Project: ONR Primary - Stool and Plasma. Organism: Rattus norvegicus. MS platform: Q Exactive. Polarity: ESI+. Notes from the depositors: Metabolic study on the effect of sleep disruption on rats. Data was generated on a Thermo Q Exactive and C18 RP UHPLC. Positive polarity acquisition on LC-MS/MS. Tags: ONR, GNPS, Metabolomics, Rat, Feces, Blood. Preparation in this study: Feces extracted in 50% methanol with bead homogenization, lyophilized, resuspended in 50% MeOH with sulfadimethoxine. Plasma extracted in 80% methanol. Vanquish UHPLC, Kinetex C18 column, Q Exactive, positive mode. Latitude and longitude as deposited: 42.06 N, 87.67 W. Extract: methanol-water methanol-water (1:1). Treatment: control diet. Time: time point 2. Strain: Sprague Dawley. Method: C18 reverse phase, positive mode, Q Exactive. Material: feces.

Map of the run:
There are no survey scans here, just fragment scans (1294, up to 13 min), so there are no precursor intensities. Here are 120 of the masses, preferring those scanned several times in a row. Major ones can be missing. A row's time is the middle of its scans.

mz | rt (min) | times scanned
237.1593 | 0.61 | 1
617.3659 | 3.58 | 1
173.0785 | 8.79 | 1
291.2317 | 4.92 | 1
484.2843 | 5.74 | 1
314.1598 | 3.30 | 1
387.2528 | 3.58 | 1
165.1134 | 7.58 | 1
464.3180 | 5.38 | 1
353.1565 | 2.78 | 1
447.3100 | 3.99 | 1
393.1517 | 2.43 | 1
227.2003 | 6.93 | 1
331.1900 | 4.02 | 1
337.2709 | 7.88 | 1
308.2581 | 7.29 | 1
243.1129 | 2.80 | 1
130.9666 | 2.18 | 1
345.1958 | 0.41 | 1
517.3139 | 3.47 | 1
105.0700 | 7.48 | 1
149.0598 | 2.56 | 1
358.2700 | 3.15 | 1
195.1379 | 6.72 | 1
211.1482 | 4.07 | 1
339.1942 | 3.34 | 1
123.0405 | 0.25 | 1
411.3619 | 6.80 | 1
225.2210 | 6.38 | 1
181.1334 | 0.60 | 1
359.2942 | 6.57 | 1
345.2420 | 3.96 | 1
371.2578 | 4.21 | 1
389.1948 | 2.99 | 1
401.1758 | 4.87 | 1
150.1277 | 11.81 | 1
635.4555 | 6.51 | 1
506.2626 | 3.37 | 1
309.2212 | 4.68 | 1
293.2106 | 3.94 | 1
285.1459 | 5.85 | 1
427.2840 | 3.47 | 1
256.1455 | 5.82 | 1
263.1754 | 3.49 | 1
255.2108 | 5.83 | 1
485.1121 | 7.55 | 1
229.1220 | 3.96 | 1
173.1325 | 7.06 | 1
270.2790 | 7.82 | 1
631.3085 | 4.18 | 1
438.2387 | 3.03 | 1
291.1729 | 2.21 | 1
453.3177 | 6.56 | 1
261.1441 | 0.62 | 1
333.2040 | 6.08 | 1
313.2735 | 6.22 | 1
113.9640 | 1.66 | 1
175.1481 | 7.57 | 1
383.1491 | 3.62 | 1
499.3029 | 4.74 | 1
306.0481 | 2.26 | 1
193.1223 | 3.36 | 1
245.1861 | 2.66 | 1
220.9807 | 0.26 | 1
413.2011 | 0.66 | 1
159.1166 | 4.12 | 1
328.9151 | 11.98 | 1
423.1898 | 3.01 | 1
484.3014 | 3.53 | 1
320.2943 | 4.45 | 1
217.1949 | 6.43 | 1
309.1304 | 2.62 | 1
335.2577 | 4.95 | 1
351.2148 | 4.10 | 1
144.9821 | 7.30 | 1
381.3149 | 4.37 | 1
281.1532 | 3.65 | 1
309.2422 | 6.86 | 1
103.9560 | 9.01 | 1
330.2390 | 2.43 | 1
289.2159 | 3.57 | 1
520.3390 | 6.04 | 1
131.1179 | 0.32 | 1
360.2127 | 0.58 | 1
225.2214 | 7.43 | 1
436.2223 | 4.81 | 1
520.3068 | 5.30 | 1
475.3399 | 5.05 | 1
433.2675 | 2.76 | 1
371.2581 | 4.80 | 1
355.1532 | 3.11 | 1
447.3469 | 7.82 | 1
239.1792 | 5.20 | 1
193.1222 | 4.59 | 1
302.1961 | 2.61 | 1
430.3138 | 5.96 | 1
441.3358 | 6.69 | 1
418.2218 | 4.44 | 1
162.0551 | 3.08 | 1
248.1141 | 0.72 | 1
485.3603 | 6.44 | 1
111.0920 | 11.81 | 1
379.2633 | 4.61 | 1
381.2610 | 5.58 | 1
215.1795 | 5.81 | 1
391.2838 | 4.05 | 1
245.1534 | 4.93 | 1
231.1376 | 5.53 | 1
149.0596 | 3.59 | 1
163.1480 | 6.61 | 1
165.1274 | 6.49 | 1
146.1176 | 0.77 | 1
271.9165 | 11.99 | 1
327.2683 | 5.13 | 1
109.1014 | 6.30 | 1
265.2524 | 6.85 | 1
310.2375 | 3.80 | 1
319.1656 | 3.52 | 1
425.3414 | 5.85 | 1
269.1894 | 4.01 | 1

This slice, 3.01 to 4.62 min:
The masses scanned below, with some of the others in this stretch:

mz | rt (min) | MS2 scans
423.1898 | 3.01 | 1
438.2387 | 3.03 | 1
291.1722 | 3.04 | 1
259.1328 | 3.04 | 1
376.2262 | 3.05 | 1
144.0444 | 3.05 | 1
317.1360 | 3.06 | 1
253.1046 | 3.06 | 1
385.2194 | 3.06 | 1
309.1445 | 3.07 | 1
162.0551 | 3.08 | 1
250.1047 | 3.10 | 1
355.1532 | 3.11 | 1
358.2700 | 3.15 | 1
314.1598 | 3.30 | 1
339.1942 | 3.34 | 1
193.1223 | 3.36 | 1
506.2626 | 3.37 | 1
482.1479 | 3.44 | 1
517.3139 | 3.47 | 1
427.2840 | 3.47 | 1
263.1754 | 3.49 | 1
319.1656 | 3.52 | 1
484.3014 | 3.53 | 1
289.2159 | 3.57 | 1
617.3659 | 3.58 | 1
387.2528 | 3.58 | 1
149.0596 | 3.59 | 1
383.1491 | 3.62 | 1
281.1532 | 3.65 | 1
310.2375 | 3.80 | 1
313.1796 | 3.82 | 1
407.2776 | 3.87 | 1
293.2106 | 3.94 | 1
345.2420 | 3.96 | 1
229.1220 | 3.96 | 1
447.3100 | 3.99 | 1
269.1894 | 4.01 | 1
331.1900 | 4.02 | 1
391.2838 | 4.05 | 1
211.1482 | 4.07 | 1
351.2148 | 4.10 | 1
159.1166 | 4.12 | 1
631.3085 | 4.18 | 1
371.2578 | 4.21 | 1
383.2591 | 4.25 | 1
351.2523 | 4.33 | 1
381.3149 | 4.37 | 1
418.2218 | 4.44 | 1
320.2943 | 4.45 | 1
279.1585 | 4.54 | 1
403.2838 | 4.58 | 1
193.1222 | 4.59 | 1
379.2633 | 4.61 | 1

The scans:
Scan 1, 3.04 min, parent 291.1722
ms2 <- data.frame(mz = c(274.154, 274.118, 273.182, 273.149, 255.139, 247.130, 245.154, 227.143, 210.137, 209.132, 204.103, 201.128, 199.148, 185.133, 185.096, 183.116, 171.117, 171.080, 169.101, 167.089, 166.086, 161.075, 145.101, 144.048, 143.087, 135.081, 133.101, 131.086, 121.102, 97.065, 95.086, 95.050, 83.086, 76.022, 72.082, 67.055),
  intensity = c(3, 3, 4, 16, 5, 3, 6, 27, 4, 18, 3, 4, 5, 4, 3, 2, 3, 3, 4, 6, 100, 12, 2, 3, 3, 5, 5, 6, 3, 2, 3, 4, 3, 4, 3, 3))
The ion is C19H24NaO+. This ion alone may not settle the call. Much of the strong signal is not assigned to this ion.

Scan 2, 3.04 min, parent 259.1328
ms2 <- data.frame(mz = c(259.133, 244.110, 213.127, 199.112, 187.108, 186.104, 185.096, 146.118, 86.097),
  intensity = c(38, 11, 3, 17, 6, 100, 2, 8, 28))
Losses from the precursor: C2H4O2 to 199.112. By mass alone: 86.097 C5H12N+. Commonly read as 86.097 (leucine or isoleucine immonium), though other structures fit.

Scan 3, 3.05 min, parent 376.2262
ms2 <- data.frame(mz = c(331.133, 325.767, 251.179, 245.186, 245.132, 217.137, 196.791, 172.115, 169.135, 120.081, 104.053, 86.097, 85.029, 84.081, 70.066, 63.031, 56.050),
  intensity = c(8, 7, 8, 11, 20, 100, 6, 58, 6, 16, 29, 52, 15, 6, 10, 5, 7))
By mass alone: 120.081 C8H10N+, 86.097 C5H12N+, 84.081 C5H10N+. Commonly read as 120.081 (phenylalanine immonium), 86.097 (leucine or isoleucine immonium), though other structures fit.

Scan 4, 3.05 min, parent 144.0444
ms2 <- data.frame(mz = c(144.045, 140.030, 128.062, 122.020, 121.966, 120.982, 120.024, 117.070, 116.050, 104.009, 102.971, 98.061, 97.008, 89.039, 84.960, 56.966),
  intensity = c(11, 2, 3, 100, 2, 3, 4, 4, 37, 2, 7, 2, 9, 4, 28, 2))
The ion is C9H6NO+. Much of the strong signal is not assigned to this ion.

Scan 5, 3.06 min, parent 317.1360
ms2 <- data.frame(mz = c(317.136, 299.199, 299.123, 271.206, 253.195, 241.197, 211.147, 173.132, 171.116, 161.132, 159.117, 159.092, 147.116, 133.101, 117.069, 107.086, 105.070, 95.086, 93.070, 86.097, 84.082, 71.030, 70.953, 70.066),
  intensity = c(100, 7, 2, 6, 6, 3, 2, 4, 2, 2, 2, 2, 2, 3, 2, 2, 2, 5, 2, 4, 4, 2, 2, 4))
By mass alone: 161.132 C12H17+, 159.117 C12H15+, 95.086 C7H11+, 93.070 C7H9+, 86.097 C5H12N+. Commonly read as 86.097 (leucine or isoleucine immonium), though other structures fit.

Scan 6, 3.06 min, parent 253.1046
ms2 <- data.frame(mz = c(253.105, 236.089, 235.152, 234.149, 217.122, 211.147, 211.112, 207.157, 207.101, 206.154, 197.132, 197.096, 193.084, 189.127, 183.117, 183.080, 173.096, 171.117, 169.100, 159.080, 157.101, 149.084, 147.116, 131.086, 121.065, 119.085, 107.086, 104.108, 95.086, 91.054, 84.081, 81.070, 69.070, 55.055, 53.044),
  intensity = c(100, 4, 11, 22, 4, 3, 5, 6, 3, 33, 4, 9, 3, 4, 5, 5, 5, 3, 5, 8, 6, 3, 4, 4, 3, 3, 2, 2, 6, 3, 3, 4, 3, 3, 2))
Ion formula probably C11H18NaO5+. This ion alone may not settle the call.

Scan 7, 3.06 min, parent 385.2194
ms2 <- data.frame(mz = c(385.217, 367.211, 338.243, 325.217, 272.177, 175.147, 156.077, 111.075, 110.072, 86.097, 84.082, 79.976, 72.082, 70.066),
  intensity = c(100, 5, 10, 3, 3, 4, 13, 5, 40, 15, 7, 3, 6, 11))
Tentative formulas, best first: C16H29N6O5+, score 0.19. Losses from the precursor: H2O to 367.211. By mass alone: 156.077 C6H10N3O2+, 110.072 C5H8N3+, 86.097 C5H12N+, 84.082 C5H10N+. Commonly read as 110.072 (histidine immonium), 86.097 (leucine or isoleucine immonium), 84.082 (lysine or pipecolate immonium), though other structures fit.

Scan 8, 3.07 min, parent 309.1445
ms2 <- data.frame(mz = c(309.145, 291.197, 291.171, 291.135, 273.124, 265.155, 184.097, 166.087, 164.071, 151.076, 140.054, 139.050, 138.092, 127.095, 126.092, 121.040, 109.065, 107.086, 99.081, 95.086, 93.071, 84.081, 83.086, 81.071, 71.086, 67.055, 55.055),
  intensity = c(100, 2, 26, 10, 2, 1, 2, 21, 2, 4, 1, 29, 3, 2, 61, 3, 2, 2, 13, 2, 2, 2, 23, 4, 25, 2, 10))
Likely formula C15H20N2O5 ([M+H]+, ion C15H21N2O5+). This scan alone may not settle the call.

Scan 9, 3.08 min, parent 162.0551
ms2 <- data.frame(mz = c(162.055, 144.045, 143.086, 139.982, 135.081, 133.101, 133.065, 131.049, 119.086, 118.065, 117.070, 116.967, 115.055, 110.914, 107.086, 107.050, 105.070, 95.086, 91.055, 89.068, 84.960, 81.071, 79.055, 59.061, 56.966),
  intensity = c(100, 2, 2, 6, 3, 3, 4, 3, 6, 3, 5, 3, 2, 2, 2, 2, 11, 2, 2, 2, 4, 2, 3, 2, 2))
Ion formula probably C9H8NO2+.

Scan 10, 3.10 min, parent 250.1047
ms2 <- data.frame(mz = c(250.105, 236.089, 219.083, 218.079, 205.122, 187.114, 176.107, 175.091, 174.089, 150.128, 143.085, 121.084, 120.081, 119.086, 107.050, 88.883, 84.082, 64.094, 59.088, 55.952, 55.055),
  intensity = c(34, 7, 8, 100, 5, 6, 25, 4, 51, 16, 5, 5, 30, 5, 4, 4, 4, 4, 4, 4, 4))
Likely formula C11H17NO4 ([M+Na]+, ion C11H17NNaO4+).

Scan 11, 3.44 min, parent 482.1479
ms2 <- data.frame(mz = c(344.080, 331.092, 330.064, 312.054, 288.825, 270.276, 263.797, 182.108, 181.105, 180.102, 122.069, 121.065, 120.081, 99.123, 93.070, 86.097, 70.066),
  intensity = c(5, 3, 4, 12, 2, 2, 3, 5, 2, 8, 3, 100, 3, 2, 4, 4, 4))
Tentative formulas, best first: C22H28NO9S+, score 0.41. By mass alone: 121.065 C8H9O+.

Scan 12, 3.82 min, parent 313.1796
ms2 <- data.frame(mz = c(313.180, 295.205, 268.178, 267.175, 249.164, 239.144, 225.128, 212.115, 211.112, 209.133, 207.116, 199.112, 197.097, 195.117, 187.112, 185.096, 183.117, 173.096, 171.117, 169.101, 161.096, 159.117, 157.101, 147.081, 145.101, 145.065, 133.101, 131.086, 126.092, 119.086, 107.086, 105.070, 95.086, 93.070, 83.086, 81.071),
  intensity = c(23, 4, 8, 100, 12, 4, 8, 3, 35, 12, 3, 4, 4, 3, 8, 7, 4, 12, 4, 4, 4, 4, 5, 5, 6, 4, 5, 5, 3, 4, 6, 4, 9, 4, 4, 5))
Level 3: related to the [M+H-H2O]+ ion of 7-hydroxy-1,4a-dimethyl-9-oxo-7-propan-2-yl-2,3,4,4b,5,6,10,10a-octahydrophenanthrene-1-carboxylic acid, CC(C)C1(O)C=C2C(=O)CC3C(C)(C(=O)O)CCCC3(C)C2CC1, with -H4 (-4.0313 Da). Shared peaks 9, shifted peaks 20. Ion formula C20H25O3+. The scaffold is a hypothesis.

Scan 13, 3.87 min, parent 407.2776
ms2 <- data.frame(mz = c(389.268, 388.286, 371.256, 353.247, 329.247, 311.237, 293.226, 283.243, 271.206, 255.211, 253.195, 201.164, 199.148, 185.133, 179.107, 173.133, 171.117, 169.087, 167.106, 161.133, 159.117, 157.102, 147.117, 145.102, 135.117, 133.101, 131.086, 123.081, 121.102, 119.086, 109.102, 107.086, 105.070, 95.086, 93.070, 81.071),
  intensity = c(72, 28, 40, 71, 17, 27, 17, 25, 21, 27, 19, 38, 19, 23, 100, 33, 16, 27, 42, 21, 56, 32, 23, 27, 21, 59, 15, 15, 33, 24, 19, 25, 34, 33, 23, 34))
Fragment formulas: 353.247 C24H33O2+, 179.107 C11H15O2+, 159.117 C12H15+, 133.101 C10H13+. Likely formula C24H38O5 ([M+H]+, ion C24H39O5+). Class: Steroids and steroid derivatives.

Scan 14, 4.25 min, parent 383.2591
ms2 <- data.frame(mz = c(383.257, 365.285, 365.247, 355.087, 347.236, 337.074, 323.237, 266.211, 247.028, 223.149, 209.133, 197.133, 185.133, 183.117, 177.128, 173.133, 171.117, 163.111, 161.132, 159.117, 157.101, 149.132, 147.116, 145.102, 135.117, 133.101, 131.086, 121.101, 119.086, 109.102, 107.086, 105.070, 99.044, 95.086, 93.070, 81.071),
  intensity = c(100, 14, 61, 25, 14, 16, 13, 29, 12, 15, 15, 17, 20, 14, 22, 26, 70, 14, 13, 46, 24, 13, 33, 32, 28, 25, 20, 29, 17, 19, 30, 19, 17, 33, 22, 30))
The ion is C25H35O3+.

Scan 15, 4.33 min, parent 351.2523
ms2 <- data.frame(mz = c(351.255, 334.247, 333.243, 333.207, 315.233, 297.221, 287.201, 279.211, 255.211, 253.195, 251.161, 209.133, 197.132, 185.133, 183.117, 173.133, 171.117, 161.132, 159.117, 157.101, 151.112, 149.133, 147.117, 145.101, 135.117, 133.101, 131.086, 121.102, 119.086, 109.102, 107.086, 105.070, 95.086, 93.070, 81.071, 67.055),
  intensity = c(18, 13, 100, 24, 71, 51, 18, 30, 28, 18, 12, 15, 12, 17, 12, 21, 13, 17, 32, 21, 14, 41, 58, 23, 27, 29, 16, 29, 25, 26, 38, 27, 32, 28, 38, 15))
Peaks explained: 333.243 C21H33O3+, 315.233 C21H31O2+. Level 3: related to the [M+H]+ ion of Alfaxalone, CC(=O)C1CCC2C3CCC4CC(O)CCC4(C)C3C(=O)CC12C, with +H2O (+18.0106 Da). 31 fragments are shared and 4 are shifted. Ion formula C21H35O4+. Suggests water added: a hydrated form, or a less dehydrated ion of the same compound. The link is tentative.

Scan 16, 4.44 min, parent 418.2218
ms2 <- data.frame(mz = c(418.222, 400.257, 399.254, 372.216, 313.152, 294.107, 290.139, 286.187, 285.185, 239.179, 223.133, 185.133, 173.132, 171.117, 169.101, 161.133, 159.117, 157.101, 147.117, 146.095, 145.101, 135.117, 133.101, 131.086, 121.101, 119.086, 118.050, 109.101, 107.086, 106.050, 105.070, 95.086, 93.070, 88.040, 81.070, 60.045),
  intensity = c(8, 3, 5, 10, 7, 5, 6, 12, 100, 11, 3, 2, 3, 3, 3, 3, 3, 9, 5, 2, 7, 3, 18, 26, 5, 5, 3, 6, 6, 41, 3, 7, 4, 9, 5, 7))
Peaks explained: 285.185 C19H25O2+, 239.179 C18H23+, 133.101 C10H13+, 131.086 C10H11+, 106.050 C3H8NO3+, 88.040 C3H6NO2+. The ion is C23H32NO6+. Class: Prenol lipids.

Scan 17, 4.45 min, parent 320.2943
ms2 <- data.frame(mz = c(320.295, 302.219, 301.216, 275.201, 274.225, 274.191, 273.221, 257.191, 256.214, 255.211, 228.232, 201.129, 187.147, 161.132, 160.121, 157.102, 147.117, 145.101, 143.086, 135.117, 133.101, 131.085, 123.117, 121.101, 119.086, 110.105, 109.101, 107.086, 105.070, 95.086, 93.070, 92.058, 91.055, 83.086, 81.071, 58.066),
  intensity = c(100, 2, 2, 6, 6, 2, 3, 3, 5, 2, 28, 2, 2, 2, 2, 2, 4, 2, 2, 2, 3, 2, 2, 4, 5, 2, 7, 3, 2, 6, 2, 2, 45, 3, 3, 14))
Fragment formulas: 228.232 C14H30NO+, 109.101 C8H13+, 91.055 C7H7+, 58.066 C3H8N+. Likely formula C21H38NO ([M]+, ion C21H38NO+). Class: Benzene and substituted derivatives.
Candidates for C21H38NO [M]+, with the chance of each:
benzyl-(12-hydroxydodecyl)-dimethylazanium, C[N+](C)(CCCCCCCCCCCCO)Cc1ccccc1, p=0.45
not listed, p=0.55

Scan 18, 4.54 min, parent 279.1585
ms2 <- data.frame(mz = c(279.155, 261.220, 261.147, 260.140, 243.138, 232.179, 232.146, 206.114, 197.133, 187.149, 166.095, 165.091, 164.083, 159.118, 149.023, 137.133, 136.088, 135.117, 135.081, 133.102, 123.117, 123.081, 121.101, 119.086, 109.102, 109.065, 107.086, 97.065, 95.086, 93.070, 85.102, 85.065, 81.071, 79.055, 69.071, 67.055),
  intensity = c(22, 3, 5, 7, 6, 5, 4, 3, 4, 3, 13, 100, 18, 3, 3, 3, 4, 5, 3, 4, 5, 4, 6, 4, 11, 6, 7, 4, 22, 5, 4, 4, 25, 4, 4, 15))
Fragment formulas: 165.091 C10H13O2+, 95.086 C7H11+, 81.071 C6H9+. Likely formula C16H22O4 ([M+H]+, ion C16H23O4+).
Candidates for C16H22O4 [M+H]+, with the chance of each:
alpha-Cehc, Cc1c(C)c2c(c(C)c1O)CCC(C)(CCC(=O)O)O2, p=0.14
alpha-tocopheronolactone, Cc1c(C)c(O)c(CCC2(C)CCC(=O)O2)c(C)c1O, p=0.10
CC(=O)OCC1(C)CCc2c(C)c(O)c(C)c(C)c2O1, p=0.04
not listed, p=0.72

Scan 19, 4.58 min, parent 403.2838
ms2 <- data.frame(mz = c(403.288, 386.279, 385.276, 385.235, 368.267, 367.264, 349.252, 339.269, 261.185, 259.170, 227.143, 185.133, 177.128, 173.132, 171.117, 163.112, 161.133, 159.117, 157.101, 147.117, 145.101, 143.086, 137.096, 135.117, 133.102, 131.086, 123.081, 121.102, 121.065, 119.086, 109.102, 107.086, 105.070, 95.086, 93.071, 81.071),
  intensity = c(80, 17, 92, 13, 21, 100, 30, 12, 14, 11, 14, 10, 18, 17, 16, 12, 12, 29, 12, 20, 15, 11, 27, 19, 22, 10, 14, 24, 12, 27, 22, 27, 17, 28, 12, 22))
Level 3: related to the [M+H-H2O]+ ion of Deoxycholic acid, CC(CCC(=O)O)C1CCC2C3CCC4CC(O)CCC4(C)C3CC(O)C12C, with +CO (+27.9949 Da). (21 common, 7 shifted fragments) That gives C25H39O4+. The link is tentative.

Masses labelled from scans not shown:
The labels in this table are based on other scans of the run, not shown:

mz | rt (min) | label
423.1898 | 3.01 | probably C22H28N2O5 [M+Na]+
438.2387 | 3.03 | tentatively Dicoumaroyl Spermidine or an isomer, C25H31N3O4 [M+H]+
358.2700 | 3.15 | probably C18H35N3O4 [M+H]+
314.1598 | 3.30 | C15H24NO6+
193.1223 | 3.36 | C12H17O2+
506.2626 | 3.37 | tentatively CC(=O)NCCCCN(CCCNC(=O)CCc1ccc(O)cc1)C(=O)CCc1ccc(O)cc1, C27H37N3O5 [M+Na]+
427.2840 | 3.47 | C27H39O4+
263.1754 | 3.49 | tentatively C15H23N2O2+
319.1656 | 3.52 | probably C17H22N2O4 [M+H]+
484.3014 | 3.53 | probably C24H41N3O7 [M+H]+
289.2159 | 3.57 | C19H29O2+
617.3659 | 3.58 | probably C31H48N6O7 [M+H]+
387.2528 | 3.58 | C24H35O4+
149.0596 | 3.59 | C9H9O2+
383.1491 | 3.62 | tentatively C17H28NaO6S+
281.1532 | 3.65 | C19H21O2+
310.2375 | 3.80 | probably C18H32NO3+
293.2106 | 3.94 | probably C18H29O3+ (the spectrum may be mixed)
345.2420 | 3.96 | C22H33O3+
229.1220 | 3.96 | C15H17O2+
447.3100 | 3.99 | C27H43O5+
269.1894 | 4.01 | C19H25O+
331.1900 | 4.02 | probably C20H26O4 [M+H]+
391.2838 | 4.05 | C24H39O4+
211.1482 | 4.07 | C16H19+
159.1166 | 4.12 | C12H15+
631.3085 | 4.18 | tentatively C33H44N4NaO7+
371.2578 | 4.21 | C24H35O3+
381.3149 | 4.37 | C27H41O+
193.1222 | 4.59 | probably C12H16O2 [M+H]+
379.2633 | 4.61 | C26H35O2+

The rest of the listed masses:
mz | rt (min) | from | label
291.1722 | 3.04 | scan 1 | probably C19H24NaO+ (the spectrum may be mixed)
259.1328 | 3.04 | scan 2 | unknown
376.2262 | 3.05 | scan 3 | unknown
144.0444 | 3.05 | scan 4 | probably C9H6NO+ (the spectrum may be mixed)
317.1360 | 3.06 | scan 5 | unknown
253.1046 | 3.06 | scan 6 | tentatively C11H18NaO5+
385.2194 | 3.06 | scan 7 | unknown
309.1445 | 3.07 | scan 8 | probably C15H20N2O5 [M+H]+
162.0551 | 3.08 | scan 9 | tentatively C9H8NO2+
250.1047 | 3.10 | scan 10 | probably C11H17NO4 [M+Na]+
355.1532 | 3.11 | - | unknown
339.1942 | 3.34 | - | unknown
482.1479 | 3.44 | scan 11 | unknown
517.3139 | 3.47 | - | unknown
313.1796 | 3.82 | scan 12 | C20H25O3+
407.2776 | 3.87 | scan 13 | probably C24H38O5 [M+H]+
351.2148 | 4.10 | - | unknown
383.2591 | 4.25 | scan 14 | C25H35O3+
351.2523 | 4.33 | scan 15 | C21H35O4+
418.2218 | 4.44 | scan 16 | C23H32NO6+
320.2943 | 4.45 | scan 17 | probably C21H38NO [M]+
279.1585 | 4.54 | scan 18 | probably C16H22O4 [M+H]+
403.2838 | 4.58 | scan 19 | C25H39O4+